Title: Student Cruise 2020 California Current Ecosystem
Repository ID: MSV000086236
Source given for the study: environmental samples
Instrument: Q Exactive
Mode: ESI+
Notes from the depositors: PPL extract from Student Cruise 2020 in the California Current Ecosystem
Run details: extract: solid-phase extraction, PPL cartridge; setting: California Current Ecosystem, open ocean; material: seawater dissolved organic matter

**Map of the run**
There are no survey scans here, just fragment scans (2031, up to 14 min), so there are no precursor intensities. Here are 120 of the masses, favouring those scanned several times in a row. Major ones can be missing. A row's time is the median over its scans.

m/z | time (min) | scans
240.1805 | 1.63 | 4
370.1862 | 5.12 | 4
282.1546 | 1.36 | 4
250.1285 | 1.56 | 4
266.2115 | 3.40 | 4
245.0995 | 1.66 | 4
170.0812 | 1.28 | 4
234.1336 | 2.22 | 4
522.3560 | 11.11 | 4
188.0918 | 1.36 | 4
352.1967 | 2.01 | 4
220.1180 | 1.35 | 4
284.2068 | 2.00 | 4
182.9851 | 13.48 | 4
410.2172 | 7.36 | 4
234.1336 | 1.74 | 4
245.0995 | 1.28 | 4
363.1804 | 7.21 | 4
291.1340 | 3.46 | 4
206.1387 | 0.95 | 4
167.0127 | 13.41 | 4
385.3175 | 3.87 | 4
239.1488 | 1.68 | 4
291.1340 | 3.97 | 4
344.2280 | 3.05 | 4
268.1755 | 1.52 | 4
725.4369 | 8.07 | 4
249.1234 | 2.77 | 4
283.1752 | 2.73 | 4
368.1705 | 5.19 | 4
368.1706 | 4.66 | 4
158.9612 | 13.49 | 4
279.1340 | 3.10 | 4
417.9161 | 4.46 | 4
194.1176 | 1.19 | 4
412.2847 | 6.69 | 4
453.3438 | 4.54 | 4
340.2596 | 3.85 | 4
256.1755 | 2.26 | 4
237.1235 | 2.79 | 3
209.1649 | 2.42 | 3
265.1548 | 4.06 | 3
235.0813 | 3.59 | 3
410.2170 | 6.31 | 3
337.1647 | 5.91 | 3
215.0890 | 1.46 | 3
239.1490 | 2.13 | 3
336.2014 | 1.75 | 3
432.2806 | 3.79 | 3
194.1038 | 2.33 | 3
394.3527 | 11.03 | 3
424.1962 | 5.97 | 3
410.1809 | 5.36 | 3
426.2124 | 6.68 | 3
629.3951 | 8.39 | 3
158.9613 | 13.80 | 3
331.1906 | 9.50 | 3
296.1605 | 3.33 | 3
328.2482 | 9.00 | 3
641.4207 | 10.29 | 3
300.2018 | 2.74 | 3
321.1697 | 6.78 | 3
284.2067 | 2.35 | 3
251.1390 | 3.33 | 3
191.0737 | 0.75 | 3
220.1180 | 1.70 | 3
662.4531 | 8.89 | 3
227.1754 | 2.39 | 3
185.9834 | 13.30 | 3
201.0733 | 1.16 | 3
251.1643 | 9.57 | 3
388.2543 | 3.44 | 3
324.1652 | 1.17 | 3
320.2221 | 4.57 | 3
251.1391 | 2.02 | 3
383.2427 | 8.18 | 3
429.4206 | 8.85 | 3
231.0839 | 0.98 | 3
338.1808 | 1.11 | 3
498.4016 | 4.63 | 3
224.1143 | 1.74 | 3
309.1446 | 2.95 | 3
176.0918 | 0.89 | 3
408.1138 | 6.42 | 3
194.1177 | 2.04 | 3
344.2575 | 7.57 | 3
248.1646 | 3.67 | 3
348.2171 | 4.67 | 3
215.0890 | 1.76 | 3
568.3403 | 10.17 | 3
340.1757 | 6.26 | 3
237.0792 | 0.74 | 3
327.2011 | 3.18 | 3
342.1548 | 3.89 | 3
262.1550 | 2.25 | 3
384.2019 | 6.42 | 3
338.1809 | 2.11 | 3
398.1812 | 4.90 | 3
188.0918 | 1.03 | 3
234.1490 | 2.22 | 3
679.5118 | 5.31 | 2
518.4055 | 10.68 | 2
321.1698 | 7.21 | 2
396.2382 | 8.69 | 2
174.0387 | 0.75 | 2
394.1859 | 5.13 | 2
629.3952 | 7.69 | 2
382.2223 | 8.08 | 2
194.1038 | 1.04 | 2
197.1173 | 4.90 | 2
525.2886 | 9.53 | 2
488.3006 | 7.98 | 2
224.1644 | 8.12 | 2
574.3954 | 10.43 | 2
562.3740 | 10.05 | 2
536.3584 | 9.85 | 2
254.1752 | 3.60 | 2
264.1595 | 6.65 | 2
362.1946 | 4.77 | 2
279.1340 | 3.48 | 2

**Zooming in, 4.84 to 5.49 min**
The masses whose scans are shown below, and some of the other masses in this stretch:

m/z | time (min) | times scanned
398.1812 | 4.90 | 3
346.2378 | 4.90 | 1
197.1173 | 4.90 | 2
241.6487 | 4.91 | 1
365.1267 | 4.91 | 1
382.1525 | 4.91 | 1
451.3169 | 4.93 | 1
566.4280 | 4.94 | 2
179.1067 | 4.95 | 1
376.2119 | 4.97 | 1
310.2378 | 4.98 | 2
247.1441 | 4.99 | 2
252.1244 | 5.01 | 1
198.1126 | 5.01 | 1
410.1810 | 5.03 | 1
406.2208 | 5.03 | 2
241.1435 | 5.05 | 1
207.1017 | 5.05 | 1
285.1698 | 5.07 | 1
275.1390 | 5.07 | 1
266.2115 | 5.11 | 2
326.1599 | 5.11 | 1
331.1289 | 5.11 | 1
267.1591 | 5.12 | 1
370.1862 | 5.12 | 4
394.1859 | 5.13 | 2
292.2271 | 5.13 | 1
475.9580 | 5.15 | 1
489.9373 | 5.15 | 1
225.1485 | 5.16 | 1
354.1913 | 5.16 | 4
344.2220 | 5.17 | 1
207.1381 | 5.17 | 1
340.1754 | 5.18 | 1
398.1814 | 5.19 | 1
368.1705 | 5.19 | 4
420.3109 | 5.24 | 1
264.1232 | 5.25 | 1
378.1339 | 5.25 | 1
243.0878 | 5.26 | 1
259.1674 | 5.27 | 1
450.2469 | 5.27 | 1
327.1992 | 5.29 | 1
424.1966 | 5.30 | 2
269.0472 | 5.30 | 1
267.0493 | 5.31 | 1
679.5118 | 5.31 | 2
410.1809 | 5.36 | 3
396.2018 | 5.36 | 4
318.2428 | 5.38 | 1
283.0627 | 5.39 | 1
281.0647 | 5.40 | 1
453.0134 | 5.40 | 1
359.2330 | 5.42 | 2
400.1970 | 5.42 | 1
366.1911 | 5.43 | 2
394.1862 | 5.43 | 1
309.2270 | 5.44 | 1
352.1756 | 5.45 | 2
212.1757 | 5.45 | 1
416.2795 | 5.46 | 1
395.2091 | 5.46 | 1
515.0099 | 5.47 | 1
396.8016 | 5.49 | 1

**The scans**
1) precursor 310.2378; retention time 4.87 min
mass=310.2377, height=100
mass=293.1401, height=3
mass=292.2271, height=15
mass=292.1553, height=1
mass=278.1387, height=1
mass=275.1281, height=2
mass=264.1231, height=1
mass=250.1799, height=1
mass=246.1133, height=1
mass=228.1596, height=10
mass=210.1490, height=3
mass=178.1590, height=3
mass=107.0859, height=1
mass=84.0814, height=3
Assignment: Ion C18H32NO3+, likely [M+H]+ of C18H31NO3; structure open.

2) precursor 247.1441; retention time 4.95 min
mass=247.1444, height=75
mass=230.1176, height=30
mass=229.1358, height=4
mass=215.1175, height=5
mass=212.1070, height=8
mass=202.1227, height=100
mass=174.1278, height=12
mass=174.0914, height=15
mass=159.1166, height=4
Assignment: Assigned ions: 230.1176 C14H16NO2+, 202.1227 C13H16NO+, 174.0914 C11H12NO+. The ion is C14H19N2O2+.

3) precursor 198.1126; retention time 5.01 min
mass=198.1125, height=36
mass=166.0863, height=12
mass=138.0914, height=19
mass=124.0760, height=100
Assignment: Assigned ions: 138.0914 C8H12NO+, 124.0760 C7H10NO+. Ion C10H16NO3+, likely [M+H]+ of C10H15NO3; structure open.

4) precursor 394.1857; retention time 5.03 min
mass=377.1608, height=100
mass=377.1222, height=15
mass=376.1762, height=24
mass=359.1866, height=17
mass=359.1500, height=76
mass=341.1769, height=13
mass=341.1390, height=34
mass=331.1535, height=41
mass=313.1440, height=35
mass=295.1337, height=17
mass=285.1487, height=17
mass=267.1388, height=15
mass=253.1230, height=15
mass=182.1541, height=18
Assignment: The ion is C20H28NO7+.

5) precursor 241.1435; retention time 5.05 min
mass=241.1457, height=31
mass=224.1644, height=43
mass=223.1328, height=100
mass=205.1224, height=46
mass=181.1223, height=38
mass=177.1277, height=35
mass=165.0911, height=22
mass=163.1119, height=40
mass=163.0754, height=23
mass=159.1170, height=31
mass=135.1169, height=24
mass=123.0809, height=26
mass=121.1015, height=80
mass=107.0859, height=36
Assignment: Ion C13H21O4+, likely [M+H]+ of C13H20O4; structure open.

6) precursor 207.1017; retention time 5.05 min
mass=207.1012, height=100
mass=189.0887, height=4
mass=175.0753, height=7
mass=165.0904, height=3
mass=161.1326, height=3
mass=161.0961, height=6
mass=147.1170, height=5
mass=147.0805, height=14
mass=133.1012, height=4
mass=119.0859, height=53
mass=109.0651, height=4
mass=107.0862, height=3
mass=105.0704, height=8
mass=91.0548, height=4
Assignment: Fragments: 175.0753 C11H11O2+, 147.0805 C10H11O+, 119.0859 C9H11+, 105.0704 C8H9+. The ion is C12H15O3+.

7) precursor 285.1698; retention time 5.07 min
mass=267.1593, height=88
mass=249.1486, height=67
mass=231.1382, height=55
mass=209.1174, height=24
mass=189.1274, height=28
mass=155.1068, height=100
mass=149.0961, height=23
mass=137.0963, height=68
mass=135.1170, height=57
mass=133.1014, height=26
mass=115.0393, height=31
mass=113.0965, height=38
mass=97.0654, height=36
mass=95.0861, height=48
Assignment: Fragment formulas: 267.1593 C15H23O4+, 249.1486 C15H21O3+, 231.1382 C15H19O2+, 155.1068 C9H15O2+, 137.0963 C9H13O+, 135.1170 C10H15+. Ion C15H25O5+, likely [M+H]+ of C15H24O5; structure open.

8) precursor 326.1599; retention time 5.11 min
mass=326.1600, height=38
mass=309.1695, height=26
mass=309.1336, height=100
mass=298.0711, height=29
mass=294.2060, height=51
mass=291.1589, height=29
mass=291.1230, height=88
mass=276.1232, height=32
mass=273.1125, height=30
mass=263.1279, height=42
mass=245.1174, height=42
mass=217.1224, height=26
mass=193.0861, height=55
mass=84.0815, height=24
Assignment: The ion is C16H24NO6+.

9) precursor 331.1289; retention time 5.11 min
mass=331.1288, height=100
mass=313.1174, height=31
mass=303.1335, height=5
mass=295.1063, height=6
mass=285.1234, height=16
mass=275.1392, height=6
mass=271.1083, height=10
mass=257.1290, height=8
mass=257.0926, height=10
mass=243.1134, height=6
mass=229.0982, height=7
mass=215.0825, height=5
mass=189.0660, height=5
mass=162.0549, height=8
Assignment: Neutral losses: CH2O2 to 285.1234, C2H4O2 to 271.1083, C2H2O3 to 257.1290. The ion is C17H19N2O5+.

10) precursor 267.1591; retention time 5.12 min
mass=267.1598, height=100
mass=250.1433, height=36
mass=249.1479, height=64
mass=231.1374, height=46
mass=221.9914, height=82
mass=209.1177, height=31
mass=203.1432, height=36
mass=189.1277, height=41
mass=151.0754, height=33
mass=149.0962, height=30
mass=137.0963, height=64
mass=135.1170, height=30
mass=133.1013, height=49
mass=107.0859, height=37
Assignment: Comes out with scan 7, and the two masses fit one molecule, C15H24O5, as [M+H]+ there and [M+H-H2O]+ here. The ion is then C15H23O4+.

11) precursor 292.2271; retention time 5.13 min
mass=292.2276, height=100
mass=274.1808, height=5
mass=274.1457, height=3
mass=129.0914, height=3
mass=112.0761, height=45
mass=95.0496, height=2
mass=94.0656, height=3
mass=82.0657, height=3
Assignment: The ion is C18H30NO2+.

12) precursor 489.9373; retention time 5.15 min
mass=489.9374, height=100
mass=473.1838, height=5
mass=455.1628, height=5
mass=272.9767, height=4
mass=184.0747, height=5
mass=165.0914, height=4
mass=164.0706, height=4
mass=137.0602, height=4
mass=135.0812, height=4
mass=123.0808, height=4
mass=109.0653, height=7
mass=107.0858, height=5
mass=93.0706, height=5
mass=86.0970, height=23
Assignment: By mass alone: 123.0808 C8H11O+, 109.0653 C7H9O+, 107.0858 C8H11+, 93.0706 C7H9+, 86.0970 C5H12N+. No confident formula. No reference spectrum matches.

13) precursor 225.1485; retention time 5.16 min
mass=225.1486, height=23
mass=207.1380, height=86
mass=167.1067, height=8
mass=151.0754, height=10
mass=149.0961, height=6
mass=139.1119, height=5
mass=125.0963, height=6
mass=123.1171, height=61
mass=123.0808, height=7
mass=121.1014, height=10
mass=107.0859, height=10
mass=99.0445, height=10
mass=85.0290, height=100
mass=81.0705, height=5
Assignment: Ion C13H21O3+, likely [M+H]+ of C13H20O3; structure open.

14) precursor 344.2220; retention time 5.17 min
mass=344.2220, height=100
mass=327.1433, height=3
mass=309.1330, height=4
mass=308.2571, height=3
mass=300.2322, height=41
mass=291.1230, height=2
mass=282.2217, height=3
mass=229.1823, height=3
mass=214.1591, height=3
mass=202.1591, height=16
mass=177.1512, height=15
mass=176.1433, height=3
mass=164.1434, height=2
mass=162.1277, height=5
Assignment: The ion is C21H30NO3+. Likely class: Pyridines and derivatives.

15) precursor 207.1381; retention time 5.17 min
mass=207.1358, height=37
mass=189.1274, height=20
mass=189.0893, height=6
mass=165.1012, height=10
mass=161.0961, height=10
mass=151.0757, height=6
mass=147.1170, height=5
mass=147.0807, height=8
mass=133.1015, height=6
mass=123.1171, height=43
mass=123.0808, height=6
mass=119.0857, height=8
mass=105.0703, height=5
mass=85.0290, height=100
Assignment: Comes out with scan 13, and the two masses fit one molecule, C13H20O3, as [M+H]+ there and [M+H-H2O]+ here. That would make the ion C13H19O2+.

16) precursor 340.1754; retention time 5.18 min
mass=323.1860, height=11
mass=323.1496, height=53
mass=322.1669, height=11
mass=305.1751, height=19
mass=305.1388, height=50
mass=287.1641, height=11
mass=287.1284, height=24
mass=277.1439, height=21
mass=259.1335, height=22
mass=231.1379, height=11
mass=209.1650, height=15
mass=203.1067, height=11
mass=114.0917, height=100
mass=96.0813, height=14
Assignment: The ion is C17H26NO6+.

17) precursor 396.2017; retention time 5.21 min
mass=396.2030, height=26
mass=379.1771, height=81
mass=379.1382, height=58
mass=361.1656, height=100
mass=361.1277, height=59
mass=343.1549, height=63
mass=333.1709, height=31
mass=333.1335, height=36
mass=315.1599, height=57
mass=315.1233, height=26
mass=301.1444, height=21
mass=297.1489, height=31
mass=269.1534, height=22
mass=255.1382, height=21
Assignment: Ion C20H30NO7+, likely [M+NH4]+ of C20H26O7; structure open.

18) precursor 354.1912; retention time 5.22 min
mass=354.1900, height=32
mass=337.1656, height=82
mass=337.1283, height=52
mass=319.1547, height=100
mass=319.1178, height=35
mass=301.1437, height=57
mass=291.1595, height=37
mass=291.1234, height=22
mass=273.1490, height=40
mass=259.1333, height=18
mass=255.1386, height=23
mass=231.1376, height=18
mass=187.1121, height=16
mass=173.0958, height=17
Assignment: The ion is C18H28NO6+.

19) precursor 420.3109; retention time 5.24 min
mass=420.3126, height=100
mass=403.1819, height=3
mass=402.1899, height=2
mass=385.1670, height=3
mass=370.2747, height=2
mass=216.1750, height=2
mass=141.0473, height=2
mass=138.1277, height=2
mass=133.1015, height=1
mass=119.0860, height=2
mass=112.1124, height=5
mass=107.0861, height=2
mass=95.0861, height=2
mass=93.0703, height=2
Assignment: Best ion formula, uncertain: C25H42NO4+.

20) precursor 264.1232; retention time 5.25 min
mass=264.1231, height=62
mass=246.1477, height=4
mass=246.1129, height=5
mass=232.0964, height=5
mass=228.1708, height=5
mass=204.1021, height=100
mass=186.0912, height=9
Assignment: The ion is C14H18NO4+.

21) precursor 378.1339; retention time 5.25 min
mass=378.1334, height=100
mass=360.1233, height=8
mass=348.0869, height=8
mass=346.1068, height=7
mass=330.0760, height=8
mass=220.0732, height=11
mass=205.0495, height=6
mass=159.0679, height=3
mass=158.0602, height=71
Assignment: Fragments: 360.1233 C22H18NO4+, 348.0869 C20H14NO5+, 205.0495 C11H9O4+, 158.0602 C10H8NO+. The ion is C22H20NO5+.

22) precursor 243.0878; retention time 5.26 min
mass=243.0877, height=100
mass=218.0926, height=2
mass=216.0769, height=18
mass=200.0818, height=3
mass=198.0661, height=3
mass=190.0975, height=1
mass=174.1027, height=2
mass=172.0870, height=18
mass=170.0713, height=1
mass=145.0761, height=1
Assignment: Assigned product ions: 216.0769 C11H10N3O2+, 172.0870 C10H10N3+. Neutral formula C12H10N4O2 ([M+H]+); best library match lumichrome, SMILES Cc1cc2nc3[nH]c(=O)[nH]c(=O)c3nc2cc1C.

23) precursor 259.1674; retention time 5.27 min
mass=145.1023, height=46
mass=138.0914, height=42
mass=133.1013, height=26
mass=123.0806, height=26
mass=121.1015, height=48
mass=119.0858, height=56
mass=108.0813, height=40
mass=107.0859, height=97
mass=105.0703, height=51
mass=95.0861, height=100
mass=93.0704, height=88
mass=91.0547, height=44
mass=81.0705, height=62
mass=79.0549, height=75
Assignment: By mass alone: 107.0859 C8H11+, 95.0861 C7H11+, 93.0704 C7H9+, 81.0705 C6H9+, 79.0549 C6H7+. No confident formula. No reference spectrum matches.

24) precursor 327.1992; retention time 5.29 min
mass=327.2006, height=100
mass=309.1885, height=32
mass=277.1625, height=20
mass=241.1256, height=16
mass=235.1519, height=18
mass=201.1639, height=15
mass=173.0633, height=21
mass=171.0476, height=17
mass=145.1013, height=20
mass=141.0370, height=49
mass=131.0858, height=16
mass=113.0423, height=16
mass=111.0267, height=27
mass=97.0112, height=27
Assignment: The ion is C18H31O3S+.

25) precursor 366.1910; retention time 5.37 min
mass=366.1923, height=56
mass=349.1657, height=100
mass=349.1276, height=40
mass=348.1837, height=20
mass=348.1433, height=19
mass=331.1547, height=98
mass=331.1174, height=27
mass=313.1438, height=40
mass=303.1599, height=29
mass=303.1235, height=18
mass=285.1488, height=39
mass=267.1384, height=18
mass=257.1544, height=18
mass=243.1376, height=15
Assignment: Peaks explained: 349.1657 C19H25O6+, 331.1547 C19H23O5+, 313.1438 C19H21O4+. The ion is C19H28NO6+.

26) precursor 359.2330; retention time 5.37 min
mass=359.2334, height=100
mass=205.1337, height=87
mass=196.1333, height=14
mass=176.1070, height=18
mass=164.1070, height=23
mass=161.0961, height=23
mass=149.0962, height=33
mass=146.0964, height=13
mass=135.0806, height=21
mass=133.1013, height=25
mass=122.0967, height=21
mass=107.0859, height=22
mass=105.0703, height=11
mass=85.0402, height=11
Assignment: The ion is C21H31N2O3+.

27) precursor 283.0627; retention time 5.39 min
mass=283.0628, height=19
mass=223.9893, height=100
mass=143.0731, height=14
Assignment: Neutral losses: C3H9N to 223.9893. Best ion formula, uncertain: C13H18BrN2+. What was isolated is the M+2 isotope of that ion.

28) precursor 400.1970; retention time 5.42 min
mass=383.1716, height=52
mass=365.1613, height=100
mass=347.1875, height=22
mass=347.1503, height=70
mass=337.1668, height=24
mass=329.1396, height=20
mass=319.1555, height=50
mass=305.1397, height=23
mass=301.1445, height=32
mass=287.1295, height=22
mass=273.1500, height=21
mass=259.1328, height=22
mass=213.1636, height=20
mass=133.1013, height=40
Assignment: Ion C19H30NO8+, likely [M+NH4]+ of C19H26O8; structure open.

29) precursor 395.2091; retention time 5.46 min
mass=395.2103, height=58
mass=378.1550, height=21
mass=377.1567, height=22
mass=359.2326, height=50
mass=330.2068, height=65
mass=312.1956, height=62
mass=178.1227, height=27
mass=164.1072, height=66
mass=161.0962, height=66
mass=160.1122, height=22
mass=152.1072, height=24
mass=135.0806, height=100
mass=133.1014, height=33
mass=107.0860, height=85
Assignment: Neutral losses: HCl to 359.2326. By mass alone: 164.1072 C10H14NO+, 160.1122 C11H14N+, 152.1072 C9H14NO+, 135.0806 C9H11O+, 107.0860 C8H11+. No confident formula. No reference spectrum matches.

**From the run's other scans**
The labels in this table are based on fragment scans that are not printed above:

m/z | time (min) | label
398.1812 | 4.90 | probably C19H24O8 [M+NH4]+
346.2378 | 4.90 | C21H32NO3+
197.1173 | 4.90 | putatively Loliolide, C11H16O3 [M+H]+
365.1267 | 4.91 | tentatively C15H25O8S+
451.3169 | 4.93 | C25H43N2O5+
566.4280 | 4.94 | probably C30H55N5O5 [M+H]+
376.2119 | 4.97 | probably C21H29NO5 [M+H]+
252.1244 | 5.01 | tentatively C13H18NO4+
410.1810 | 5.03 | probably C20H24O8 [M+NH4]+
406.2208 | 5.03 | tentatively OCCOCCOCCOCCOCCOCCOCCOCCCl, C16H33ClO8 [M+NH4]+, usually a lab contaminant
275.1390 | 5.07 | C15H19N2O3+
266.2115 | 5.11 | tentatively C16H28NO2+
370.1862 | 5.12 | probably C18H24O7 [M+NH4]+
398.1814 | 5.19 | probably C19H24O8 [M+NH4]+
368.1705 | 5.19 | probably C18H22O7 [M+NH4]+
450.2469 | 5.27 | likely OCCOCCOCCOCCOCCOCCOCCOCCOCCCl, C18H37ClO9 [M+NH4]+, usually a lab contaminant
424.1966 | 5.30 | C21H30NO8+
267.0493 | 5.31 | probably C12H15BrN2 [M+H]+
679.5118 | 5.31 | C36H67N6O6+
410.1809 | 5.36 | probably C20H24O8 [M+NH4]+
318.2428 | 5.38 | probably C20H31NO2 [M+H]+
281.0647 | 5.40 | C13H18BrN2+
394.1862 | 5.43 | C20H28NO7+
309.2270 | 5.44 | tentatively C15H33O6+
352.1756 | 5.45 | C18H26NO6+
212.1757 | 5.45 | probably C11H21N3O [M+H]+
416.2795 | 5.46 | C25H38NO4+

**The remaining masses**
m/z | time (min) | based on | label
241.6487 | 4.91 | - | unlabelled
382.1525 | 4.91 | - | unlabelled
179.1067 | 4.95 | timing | probably [M+H-H2O]+ of the molecule that gives 197.1173 (putatively Loliolide)
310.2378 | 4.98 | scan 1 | probably C18H31NO3 [M+H]+
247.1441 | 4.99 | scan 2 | C14H19N2O2+
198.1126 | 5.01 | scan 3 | probably C10H15NO3 [M+H]+
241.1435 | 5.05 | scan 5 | probably C13H20O4 [M+H]+
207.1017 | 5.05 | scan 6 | C12H15O3+
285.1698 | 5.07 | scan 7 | probably C15H24O5 [M+H]+
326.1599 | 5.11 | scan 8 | C16H24NO6+
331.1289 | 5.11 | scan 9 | C17H19N2O5+
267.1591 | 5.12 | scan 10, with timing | probably [M+H-H2O]+ of the molecule that gives 285.1698 (C15H24O5)
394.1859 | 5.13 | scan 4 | C20H28NO7+
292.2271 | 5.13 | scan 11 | C18H30NO2+
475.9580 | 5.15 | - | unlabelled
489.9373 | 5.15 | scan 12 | unlabelled
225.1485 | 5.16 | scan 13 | probably C13H20O3 [M+H]+
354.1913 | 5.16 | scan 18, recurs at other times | C18H28NO6+ (perhaps background, or a peak's tail)
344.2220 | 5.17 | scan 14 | C21H30NO3+
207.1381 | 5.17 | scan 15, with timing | probably [M+H-H2O]+ of the molecule that gives 225.1485 (C13H20O3)
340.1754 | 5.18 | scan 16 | C17H26NO6+
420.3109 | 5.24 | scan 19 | tentatively C25H42NO4+
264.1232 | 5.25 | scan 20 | C14H18NO4+
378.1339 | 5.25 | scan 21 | C22H20NO5+
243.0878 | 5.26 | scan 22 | putatively lumichrome, C12H10N4O2 [M+H]+
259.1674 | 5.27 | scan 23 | unlabelled
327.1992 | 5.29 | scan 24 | C18H31O3S+
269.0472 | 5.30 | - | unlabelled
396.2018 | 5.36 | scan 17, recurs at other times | probably C20H26O7 [M+NH4]+ (perhaps background, or a peak's tail)
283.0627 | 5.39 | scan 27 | perhaps an isotope peak of C13H18BrN2+
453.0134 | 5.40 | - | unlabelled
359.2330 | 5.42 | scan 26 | C21H31N2O3+
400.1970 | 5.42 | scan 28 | probably C19H26O8 [M+NH4]+
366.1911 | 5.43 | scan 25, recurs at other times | C19H28NO6+ (perhaps background, or a peak's tail)
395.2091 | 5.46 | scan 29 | unlabelled
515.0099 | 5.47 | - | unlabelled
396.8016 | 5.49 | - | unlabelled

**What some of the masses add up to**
- At 4.90 min, 2 masses probably come from one molecule, putatively Loliolide (C11H16O3): 197.1173 [M+H]+ and 179.1067 [M+H-H2O]+.
- At 5.07 min, 2 masses probably come from one molecule, C15H24O5: 285.1698 [M+H]+ and 267.1591 [M+H-H2O]+.
- At 5.16 min, 2 masses probably come from one molecule, C13H20O3: 225.1485 [M+H]+ and 207.1381 [M+H-H2O]+.